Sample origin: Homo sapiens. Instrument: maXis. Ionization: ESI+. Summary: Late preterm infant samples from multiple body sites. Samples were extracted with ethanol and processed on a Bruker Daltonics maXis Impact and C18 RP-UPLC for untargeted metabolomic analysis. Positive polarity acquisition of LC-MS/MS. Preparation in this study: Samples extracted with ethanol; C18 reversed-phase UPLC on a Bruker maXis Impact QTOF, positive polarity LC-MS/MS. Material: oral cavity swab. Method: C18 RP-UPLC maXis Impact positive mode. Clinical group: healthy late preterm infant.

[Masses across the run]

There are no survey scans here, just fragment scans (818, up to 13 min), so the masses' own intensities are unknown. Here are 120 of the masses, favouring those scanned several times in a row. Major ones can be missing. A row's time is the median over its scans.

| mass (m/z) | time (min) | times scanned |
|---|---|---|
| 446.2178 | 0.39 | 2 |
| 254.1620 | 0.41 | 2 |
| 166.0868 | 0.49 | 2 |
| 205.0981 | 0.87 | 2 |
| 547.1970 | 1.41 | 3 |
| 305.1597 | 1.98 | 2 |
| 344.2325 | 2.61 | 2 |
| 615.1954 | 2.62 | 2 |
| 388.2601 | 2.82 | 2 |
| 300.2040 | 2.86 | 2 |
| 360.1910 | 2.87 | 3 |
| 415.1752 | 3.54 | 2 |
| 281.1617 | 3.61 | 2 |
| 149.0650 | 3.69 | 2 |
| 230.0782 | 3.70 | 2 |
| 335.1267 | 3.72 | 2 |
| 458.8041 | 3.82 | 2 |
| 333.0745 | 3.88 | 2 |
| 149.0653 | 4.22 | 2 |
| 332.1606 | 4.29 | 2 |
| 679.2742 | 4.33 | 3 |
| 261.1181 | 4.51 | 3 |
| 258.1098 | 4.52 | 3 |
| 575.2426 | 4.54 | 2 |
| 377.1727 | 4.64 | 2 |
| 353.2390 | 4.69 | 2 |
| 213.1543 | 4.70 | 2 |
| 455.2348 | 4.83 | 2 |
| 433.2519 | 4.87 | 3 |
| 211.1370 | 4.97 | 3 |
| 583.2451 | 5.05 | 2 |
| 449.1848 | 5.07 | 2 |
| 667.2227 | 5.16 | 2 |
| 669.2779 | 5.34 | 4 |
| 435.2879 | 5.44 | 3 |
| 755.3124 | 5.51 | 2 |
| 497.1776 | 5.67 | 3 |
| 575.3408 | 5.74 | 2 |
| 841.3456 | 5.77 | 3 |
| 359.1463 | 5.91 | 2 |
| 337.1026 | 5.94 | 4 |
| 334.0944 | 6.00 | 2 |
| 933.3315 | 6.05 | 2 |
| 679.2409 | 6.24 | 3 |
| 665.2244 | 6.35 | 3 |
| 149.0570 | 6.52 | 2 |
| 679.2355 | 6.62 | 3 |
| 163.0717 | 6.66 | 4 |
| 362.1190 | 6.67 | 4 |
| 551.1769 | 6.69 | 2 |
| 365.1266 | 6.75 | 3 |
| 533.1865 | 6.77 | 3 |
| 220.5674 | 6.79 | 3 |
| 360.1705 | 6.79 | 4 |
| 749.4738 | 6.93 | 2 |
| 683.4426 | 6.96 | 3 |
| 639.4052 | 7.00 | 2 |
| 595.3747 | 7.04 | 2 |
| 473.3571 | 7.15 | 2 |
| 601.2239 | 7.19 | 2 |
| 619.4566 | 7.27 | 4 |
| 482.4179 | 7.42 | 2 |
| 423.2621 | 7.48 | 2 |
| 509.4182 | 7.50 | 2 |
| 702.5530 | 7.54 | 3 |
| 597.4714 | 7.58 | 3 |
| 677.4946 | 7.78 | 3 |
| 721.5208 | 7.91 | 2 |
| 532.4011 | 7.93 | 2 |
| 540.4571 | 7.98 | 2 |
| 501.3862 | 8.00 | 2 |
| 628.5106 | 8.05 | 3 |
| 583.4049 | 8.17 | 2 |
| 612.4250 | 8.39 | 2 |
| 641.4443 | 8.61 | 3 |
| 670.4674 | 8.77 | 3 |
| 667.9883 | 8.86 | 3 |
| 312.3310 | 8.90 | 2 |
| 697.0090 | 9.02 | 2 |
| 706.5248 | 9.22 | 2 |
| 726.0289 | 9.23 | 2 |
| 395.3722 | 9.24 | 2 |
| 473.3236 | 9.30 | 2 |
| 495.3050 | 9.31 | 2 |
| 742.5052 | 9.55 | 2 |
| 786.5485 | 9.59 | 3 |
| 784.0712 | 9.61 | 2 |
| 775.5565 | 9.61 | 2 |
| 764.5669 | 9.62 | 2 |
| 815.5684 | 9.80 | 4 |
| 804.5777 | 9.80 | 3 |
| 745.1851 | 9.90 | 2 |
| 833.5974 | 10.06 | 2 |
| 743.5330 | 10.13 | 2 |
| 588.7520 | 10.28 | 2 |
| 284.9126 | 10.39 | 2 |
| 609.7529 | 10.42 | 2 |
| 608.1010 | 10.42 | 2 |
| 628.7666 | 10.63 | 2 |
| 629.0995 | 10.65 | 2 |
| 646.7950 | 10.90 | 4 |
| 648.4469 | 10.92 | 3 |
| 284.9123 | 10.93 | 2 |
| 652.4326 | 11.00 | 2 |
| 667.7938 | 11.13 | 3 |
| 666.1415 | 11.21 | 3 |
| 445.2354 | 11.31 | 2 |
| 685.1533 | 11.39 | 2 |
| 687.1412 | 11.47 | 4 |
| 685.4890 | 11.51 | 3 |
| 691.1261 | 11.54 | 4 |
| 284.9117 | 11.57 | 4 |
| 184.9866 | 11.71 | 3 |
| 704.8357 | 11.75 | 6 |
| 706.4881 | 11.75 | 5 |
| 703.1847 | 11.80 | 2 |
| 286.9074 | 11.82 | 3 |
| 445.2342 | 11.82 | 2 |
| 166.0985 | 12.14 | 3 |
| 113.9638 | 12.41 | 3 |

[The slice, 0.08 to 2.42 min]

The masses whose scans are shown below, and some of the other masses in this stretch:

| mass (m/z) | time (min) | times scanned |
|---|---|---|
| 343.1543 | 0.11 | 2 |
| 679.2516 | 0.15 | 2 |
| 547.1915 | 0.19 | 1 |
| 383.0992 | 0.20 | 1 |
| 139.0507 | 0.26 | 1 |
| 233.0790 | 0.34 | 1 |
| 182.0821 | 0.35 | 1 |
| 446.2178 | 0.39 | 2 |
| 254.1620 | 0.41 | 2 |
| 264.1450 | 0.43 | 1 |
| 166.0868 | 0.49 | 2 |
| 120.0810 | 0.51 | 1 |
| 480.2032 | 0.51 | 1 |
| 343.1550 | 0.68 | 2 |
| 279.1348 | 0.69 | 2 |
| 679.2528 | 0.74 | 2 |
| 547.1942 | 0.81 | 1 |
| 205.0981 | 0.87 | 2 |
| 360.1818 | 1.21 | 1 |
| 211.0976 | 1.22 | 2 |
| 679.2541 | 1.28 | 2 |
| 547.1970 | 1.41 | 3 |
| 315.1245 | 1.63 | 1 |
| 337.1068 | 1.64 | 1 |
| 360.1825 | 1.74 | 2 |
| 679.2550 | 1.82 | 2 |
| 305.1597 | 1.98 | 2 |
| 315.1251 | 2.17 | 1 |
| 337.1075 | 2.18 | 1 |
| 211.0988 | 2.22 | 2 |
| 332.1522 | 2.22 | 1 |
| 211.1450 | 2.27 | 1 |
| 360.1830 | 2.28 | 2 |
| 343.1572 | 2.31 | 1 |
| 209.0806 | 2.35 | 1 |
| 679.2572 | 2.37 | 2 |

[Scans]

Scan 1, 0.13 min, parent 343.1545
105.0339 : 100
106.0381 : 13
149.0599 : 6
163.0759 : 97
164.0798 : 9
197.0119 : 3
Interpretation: Fragment formulas: 163.0759 C10H11O2+, 105.0339 C7H5O+. Tentatively Di(propylene glycol) dibenzoate, CC(COCC(C)OC(=O)c1ccccc1)OC(=O)c1ccccc1 (C20H22O5, [M+H]+). Estimated probability 0.61. Likely class: Benzene and substituted derivatives.
Structure candidates for C20H22O5 [M+H]+, most likely first: Di(propylene glycol) dibenzoate, CC(COCC(C)OC(=O)c1ccccc1)OC(=O)c1ccccc1 0.61 | 2-(2-benzoyloxypropoxy)propyl benzoate, CC(COC(=O)c1ccccc1)OCC(C)OC(=O)c1ccccc1 0.11 | 3-(3-benzoyloxypropoxy)propyl benzoate, O=C(OCCCOCCCOC(=O)c1ccccc1)c1ccccc1 0.10 | 2-(1-benzoyloxypropan-2-yloxy)propyl benzoate, CC(COC(=O)c1ccccc1)OC(C)COC(=O)c1ccccc1 0.09 | other 0.09

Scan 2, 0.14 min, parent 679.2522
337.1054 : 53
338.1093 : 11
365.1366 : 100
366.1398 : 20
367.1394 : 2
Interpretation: Formula candidates: C40H39O10+, score 0.15.

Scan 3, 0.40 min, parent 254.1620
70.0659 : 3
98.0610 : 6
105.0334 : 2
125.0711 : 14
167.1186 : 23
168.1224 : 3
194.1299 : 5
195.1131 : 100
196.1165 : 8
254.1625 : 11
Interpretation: Peaks explained: 195.1131 C10H15N2O2+, 167.1186 C9H15N2O+, 125.0711 C6H9N2O+, 98.0610 C5H8NO+. Tentatively Verpacamide A, NC(N)=NCCCC1NC(=O)C2CCCN2C1=O or a related isomer (C11H19N5O2, [M+H]+). Estimated probability 0.59. Likely class: Carboxylic acids and derivatives.

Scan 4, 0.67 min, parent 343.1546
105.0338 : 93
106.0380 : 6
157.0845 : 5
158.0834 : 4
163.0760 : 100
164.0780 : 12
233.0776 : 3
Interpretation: Fragments: 163.0760 C10H11O2+, 157.0845 C8H13O3+, 105.0338 C7H5O+. Tentatively Di(propylene glycol) dibenzoate, CC(COCC(C)OC(=O)c1ccccc1)OC(=O)c1ccccc1 (C20H22O5, [M+H]+). Estimated probability 0.61. Likely class: Benzene and substituted derivatives.
Structure candidates for C20H22O5 [M+H]+, most likely first: Di(propylene glycol) dibenzoate, CC(COCC(C)OC(=O)c1ccccc1)OC(=O)c1ccccc1 0.61 | 2-(2-benzoyloxypropoxy)propyl benzoate, CC(COC(=O)c1ccccc1)OCC(C)OC(=O)c1ccccc1 0.11 | 3-(3-benzoyloxypropoxy)propyl benzoate, O=C(OCCCOCCCOC(=O)c1ccccc1)c1ccccc1 0.10 | 2-(1-benzoyloxypropan-2-yloxy)propyl benzoate, CC(COC(=O)c1ccccc1)OC(C)COC(=O)c1ccccc1 0.09 | other 0.09

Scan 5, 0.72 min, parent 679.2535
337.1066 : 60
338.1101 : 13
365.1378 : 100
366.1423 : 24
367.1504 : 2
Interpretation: Formula candidates: C40H39O10+, score 0.17.

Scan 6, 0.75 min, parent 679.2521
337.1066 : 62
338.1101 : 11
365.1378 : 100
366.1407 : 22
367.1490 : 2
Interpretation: Formula candidates: C40H39O10+, score 0.16.

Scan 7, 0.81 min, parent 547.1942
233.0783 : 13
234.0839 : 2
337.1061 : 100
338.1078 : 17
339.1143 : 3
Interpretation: Formula candidates: C26H31N2O11+, score 0.10.

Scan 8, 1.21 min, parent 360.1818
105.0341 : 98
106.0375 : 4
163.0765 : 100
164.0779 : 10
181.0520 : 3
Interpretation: Fragments: 163.0765 C10H11O2+, 105.0341 C7H5O+. Tentatively Di(propylene glycol) dibenzoate, CC(COCC(C)OC(=O)c1ccccc1)OC(=O)c1ccccc1 (C20H22O5, [M+NH4]+). Estimated probability 0.63. Likely class: Benzene and substituted derivatives.
Structure candidates for C20H22O5 [M+NH4]+, most likely first: Di(propylene glycol) dibenzoate, CC(COCC(C)OC(=O)c1ccccc1)OC(=O)c1ccccc1 0.63 | 2-(2-benzoyloxypropoxy)propyl benzoate, CC(COC(=O)c1ccccc1)OCC(C)OC(=O)c1ccccc1 0.14 | 2-(1-benzoyloxypropan-2-yloxy)propyl benzoate, CC(COC(=O)c1ccccc1)OC(C)COC(=O)c1ccccc1 0.06 | 3-(3-benzoyloxypropoxy)propyl benzoate, O=C(OCCCOCCCOC(=O)c1ccccc1)c1ccccc1 0.04 | other 0.13

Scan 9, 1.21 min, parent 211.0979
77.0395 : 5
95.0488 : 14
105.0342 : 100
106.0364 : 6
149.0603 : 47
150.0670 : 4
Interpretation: Assigned product ions: 149.0603 C9H9O2+, 105.0342 C7H5O+, 95.0488 C6H7O+, 77.0395 C6H5+. [M+H]+ of C11H14O4, probably 2-(2-Hydroxyethoxy)ethyl benzoate, O=C(OCCOCCO)c1ccccc1. Estimated probability 0.75. Likely class: Benzene and substituted derivatives.
Structure candidates for C11H14O4 [M+H]+, most likely first: 2-(2-Hydroxyethoxy)ethyl benzoate, O=C(OCCOCCO)c1ccccc1 0.75 | other 0.25

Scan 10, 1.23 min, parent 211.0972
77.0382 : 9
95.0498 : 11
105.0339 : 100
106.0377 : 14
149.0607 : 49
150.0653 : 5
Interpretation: [M+H]+ of C11H14O4, probably 2-(2-Hydroxyethoxy)ethyl benzoate, O=C(OCCOCCO)c1ccccc1. Estimated probability 0.75. Likely class: Benzene and substituted derivatives.
Structure candidates for C11H14O4 [M+H]+, most likely first: 2-(2-Hydroxyethoxy)ethyl benzoate, O=C(OCCOCCO)c1ccccc1 0.75 | other 0.25

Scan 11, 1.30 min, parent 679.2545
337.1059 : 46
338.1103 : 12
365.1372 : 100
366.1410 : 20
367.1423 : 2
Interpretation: Formula candidates: C40H39O10+, score 0.16.

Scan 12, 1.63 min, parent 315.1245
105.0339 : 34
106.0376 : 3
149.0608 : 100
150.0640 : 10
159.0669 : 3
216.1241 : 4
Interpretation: Peaks explained: 149.0608 C9H9O2+, 105.0339 C7H5O+. [M+H]+ of C18H18O5; probably Diethylene glycol dibenzoate, O=C(OCCOCCOC(=O)c1ccccc1)c1ccccc1 or a near isomer. Estimated probability 0.89.
Structure candidates for C18H18O5 [M+H]+, most likely first: Diethylene glycol dibenzoate, O=C(OCCOCCOC(=O)c1ccccc1)c1ccccc1 0.48 | other 0.52

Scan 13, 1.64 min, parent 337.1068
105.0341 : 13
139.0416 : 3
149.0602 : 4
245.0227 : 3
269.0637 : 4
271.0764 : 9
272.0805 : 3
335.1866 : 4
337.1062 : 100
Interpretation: [M+Na]+ of C18H18O5, probably Diethylene glycol dibenzoate, O=C(OCCOCCOC(=O)c1ccccc1)c1ccccc1. This scan alone may not settle the call. Estimated probability 0.76.
Structure candidates for C18H18O5 [M+Na]+, most likely first: Diethylene glycol dibenzoate, O=C(OCCOCCOC(=O)c1ccccc1)c1ccccc1 0.76 | other 0.24

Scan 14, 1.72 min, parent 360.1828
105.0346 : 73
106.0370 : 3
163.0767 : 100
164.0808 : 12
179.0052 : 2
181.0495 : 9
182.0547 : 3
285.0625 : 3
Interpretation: Fragments: 181.0495 C9H9O4+, 163.0767 C10H11O2+, 105.0346 C7H5O+. Tentatively Di(propylene glycol) dibenzoate, CC(COCC(C)OC(=O)c1ccccc1)OC(=O)c1ccccc1 (C20H22O5, [M+NH4]+). Estimated probability 0.63.
Structure candidates for C20H22O5 [M+NH4]+, most likely first: Di(propylene glycol) dibenzoate, CC(COCC(C)OC(=O)c1ccccc1)OC(=O)c1ccccc1 0.63 | 2-(2-benzoyloxypropoxy)propyl benzoate, CC(COC(=O)c1ccccc1)OCC(C)OC(=O)c1ccccc1 0.14 | 2-(1-benzoyloxypropan-2-yloxy)propyl benzoate, CC(COC(=O)c1ccccc1)OC(C)COC(=O)c1ccccc1 0.06 | 3-(3-benzoyloxypropoxy)propyl benzoate, O=C(OCCCOCCCOC(=O)c1ccccc1)c1ccccc1 0.04 | other 0.13

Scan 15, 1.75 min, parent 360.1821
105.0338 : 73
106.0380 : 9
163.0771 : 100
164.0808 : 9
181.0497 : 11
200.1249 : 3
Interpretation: Fragments: 181.0497 C9H9O4+, 163.0771 C10H11O2+, 105.0338 C7H5O+. Tentatively Di(propylene glycol) dibenzoate, CC(COCC(C)OC(=O)c1ccccc1)OC(=O)c1ccccc1 (C20H22O5, [M+NH4]+). Estimated probability 0.63. Likely class: Benzene and substituted derivatives.
Structure candidates for C20H22O5 [M+NH4]+, most likely first: Di(propylene glycol) dibenzoate, CC(COCC(C)OC(=O)c1ccccc1)OC(=O)c1ccccc1 0.63 | 2-(2-benzoyloxypropoxy)propyl benzoate, CC(COC(=O)c1ccccc1)OCC(C)OC(=O)c1ccccc1 0.14 | 2-(1-benzoyloxypropan-2-yloxy)propyl benzoate, CC(COC(=O)c1ccccc1)OC(C)COC(=O)c1ccccc1 0.06 | 3-(3-benzoyloxypropoxy)propyl benzoate, O=C(OCCCOCCCOC(=O)c1ccccc1)c1ccccc1 0.04 | other 0.13

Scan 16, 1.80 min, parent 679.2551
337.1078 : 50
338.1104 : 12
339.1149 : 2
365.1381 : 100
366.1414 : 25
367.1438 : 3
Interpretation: Formula candidates: C40H39O10+, score 0.17.

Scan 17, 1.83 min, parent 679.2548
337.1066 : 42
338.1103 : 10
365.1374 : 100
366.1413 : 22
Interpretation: Formula candidates: C28H43N2O17+, score 0.08.

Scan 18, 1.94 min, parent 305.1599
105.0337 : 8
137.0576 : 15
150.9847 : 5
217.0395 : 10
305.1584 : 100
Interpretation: Tentatively Hexaethylene glycol, OCCOCCOCCOCCOCCOCCO (C12H26O7, [M+Na]+). This ion alone may not settle the call. Estimated probability 0.69.

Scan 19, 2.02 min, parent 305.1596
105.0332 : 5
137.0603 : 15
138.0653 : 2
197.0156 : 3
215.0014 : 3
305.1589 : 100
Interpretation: Tentatively Hexaethylene glycol, OCCOCCOCCOCCOCCOCCO (C12H26O7, [M+Na]+). This ion alone may not settle the call. Estimated probability 0.61.

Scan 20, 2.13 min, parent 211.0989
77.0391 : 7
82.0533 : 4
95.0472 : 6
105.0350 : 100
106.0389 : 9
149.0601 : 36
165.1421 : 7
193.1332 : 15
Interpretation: Assigned ions: 149.0601 C9H9O2+, 105.0350 C7H5O+. [M+H]+ of C11H14O4, probably 2-(2-Hydroxyethoxy)ethyl benzoate, O=C(OCCOCCO)c1ccccc1. Estimated probability 0.73. Likely class: Benzene and substituted derivatives.
Structure candidates for C11H14O4 [M+H]+, most likely first: 2-(2-Hydroxyethoxy)ethyl benzoate, O=C(OCCOCCO)c1ccccc1 0.73 | other 0.27

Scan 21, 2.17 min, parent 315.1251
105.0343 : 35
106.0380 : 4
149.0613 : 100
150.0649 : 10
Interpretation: Peaks explained: 149.0613 C9H9O2+, 105.0343 C7H5O+. [M+H]+ of C18H18O5; probably Diethylene glycol dibenzoate, O=C(OCCOCCOC(=O)c1ccccc1)c1ccccc1 or a near isomer. Estimated probability 0.89.
Structure candidates for C18H18O5 [M+H]+, most likely first: Diethylene glycol dibenzoate, O=C(OCCOCCOC(=O)c1ccccc1)c1ccccc1 0.48 | other 0.52

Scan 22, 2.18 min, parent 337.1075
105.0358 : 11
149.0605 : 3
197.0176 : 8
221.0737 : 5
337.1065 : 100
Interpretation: Best ion formula, uncertain: C18H18NaO5+. This scan alone may not settle the call.

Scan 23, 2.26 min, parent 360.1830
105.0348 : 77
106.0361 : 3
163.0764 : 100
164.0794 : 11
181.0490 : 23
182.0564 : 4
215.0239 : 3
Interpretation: Peaks explained: 163.0764 C10H11O2+, 105.0348 C7H5O+. Tentatively Di(propylene glycol) dibenzoate, CC(COCC(C)OC(=O)c1ccccc1)OC(=O)c1ccccc1 (C20H22O5, [M+NH4]+). Estimated probability 0.62. Likely class: Benzene and substituted derivatives.
Structure candidates for C20H22O5 [M+NH4]+, most likely first: Di(propylene glycol) dibenzoate, CC(COCC(C)OC(=O)c1ccccc1)OC(=O)c1ccccc1 0.62 | 2-(2-benzoyloxypropoxy)propyl benzoate, CC(COC(=O)c1ccccc1)OCC(C)OC(=O)c1ccccc1 0.14 | 2-(1-benzoyloxypropan-2-yloxy)propyl benzoate, CC(COC(=O)c1ccccc1)OC(C)COC(=O)c1ccccc1 0.06 | 3-(3-benzoyloxypropoxy)propyl benzoate, O=C(OCCCOCCCOC(=O)c1ccccc1)c1ccccc1 0.04 | other 0.14

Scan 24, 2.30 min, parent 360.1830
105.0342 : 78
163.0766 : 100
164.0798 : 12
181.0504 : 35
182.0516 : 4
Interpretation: Tentatively Di(propylene glycol) dibenzoate, CC(COCC(C)OC(=O)c1ccccc1)OC(=O)c1ccccc1 (C20H22O5, [M+NH4]+). Estimated probability 0.62. Likely class: Benzene and substituted derivatives.
Structure candidates for C20H22O5 [M+NH4]+, most likely first: Di(propylene glycol) dibenzoate, CC(COCC(C)OC(=O)c1ccccc1)OC(=O)c1ccccc1 0.62 | 2-(2-benzoyloxypropoxy)propyl benzoate, CC(COC(=O)c1ccccc1)OCC(C)OC(=O)c1ccccc1 0.14 | 2-(1-benzoyloxypropan-2-yloxy)propyl benzoate, CC(COC(=O)c1ccccc1)OC(C)COC(=O)c1ccccc1 0.06 | 3-(3-benzoyloxypropoxy)propyl benzoate, O=C(OCCCOCCCOC(=O)c1ccccc1)c1ccccc1 0.04 | other 0.14

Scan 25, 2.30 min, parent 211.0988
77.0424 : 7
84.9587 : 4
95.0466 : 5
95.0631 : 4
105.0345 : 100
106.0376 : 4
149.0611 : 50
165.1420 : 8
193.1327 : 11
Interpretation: Assigned product ions: 149.0611 C9H9O2+, 105.0345 C7H5O+. [M+H]+ of C11H14O4, probably 2-(2-Hydroxyethoxy)ethyl benzoate, O=C(OCCOCCO)c1ccccc1. Estimated probability 0.79. Likely class: Benzene and substituted derivatives.
Structure candidates for C11H14O4 [M+H]+, most likely first: 2-(2-Hydroxyethoxy)ethyl benzoate, O=C(OCCOCCO)c1ccccc1 0.79 | other 0.21

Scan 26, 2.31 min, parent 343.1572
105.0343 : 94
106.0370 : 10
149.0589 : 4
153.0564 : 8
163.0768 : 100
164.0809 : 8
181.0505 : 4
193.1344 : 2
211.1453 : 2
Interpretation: Fragments: 163.0768 C10H11O2+, 153.0564 C8H9O3+, 105.0343 C7H5O+. Tentatively Di(propylene glycol) dibenzoate, CC(COCC(C)OC(=O)c1ccccc1)OC(=O)c1ccccc1 (C20H22O5, [M+H]+). Estimated probability 0.60. Likely class: Benzene and substituted derivatives.
Structure candidates for C20H22O5 [M+H]+, most likely first: Di(propylene glycol) dibenzoate, CC(COCC(C)OC(=O)c1ccccc1)OC(=O)c1ccccc1 0.60 | 2-(2-benzoyloxypropoxy)propyl benzoate, CC(COC(=O)c1ccccc1)OCC(C)OC(=O)c1ccccc1 0.11 | 3-(3-benzoyloxypropoxy)propyl benzoate, O=C(OCCCOCCCOC(=O)c1ccccc1)c1ccccc1 0.10 | 2-(1-benzoyloxypropan-2-yloxy)propyl benzoate, CC(COC(=O)c1ccccc1)OC(C)COC(=O)c1ccccc1 0.09 | other 0.10

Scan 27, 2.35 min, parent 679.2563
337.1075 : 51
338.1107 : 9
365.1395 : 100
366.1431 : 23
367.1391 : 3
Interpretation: Formula candidates: C33H43O15+, score 0.15.

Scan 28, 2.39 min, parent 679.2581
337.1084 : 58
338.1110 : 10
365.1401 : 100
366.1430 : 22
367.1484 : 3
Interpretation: Formula candidates: C33H43O15+, score 0.31; C31H44NaO15+, score 0.10.

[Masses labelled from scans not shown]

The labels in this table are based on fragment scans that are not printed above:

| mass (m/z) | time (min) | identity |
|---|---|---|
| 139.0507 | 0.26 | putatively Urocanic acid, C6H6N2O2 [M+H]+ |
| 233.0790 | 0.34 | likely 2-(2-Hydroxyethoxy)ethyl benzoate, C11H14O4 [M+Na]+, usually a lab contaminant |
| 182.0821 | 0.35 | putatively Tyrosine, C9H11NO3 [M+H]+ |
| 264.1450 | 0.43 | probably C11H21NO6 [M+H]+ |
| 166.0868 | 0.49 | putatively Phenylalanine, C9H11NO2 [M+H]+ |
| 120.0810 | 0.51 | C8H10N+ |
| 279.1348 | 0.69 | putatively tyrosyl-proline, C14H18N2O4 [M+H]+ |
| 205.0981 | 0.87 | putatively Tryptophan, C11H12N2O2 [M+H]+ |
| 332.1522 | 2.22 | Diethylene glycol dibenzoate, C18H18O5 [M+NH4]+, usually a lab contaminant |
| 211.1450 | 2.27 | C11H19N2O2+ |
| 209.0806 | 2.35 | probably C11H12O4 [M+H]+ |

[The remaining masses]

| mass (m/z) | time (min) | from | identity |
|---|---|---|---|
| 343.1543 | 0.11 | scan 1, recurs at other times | tentatively Di(propylene glycol) dibenzoate, C20H22O5 [M+H]+, usually a lab contaminant (perhaps background, or a peak's tail) |
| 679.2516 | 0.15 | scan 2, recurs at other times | unknown (perhaps background, or a peak's tail) |
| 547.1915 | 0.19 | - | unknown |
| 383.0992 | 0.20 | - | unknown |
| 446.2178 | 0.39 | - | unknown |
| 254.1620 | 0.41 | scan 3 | tentatively Verpacamide A or an isomer, C11H19N5O2 [M+H]+ |
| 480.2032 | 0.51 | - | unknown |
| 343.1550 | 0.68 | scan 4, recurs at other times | tentatively Di(propylene glycol) dibenzoate, C20H22O5 [M+H]+, usually a lab contaminant (perhaps background, or a peak's tail) |
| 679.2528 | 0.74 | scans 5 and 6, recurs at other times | unknown (perhaps background, or a peak's tail) |
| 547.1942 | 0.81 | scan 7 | unknown |
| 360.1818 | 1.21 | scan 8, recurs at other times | tentatively Di(propylene glycol) dibenzoate, C20H22O5 [M+NH4]+, usually a lab contaminant (perhaps background, or a peak's tail) |
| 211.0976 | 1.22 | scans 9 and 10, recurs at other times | likely 2-(2-Hydroxyethoxy)ethyl benzoate, C11H14O4 [M+H]+, usually a lab contaminant (perhaps background, or a peak's tail) |
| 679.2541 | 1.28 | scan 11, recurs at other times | unknown (perhaps background, or a peak's tail) |
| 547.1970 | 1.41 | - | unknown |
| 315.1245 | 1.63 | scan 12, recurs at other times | likely Diethylene glycol dibenzoate or an isomer, C18H18O5 [M+H]+, usually a lab contaminant (perhaps background, or a peak's tail) |
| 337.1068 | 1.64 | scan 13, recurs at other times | likely Diethylene glycol dibenzoate, C18H18O5 [M+Na]+, usually a lab contaminant (perhaps background, or a peak's tail) |
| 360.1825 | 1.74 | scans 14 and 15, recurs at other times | tentatively Di(propylene glycol) dibenzoate, C20H22O5 [M+NH4]+, usually a lab contaminant (perhaps background, or a peak's tail) |
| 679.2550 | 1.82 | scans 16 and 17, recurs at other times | unknown (perhaps background, or a peak's tail) |
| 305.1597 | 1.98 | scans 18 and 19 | tentatively Hexaethylene glycol, C12H26O7 [M+Na]+, usually a lab contaminant |
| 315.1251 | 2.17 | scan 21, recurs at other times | likely Diethylene glycol dibenzoate or an isomer, C18H18O5 [M+H]+, usually a lab contaminant (perhaps background, or a peak's tail) |
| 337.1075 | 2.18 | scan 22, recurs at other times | tentatively C18H18NaO5+ (perhaps background, or a peak's tail) |
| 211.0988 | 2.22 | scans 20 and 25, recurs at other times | likely 2-(2-Hydroxyethoxy)ethyl benzoate, C11H14O4 [M+H]+, usually a lab contaminant (perhaps background, or a peak's tail) |
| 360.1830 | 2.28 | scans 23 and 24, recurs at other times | tentatively Di(propylene glycol) dibenzoate, C20H22O5 [M+NH4]+, usually a lab contaminant (perhaps background, or a peak's tail) |
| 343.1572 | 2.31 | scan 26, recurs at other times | tentatively Di(propylene glycol) dibenzoate, C20H22O5 [M+H]+, usually a lab contaminant (perhaps background, or a peak's tail) |
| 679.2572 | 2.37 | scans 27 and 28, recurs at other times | unknown (perhaps background, or a peak's tail) |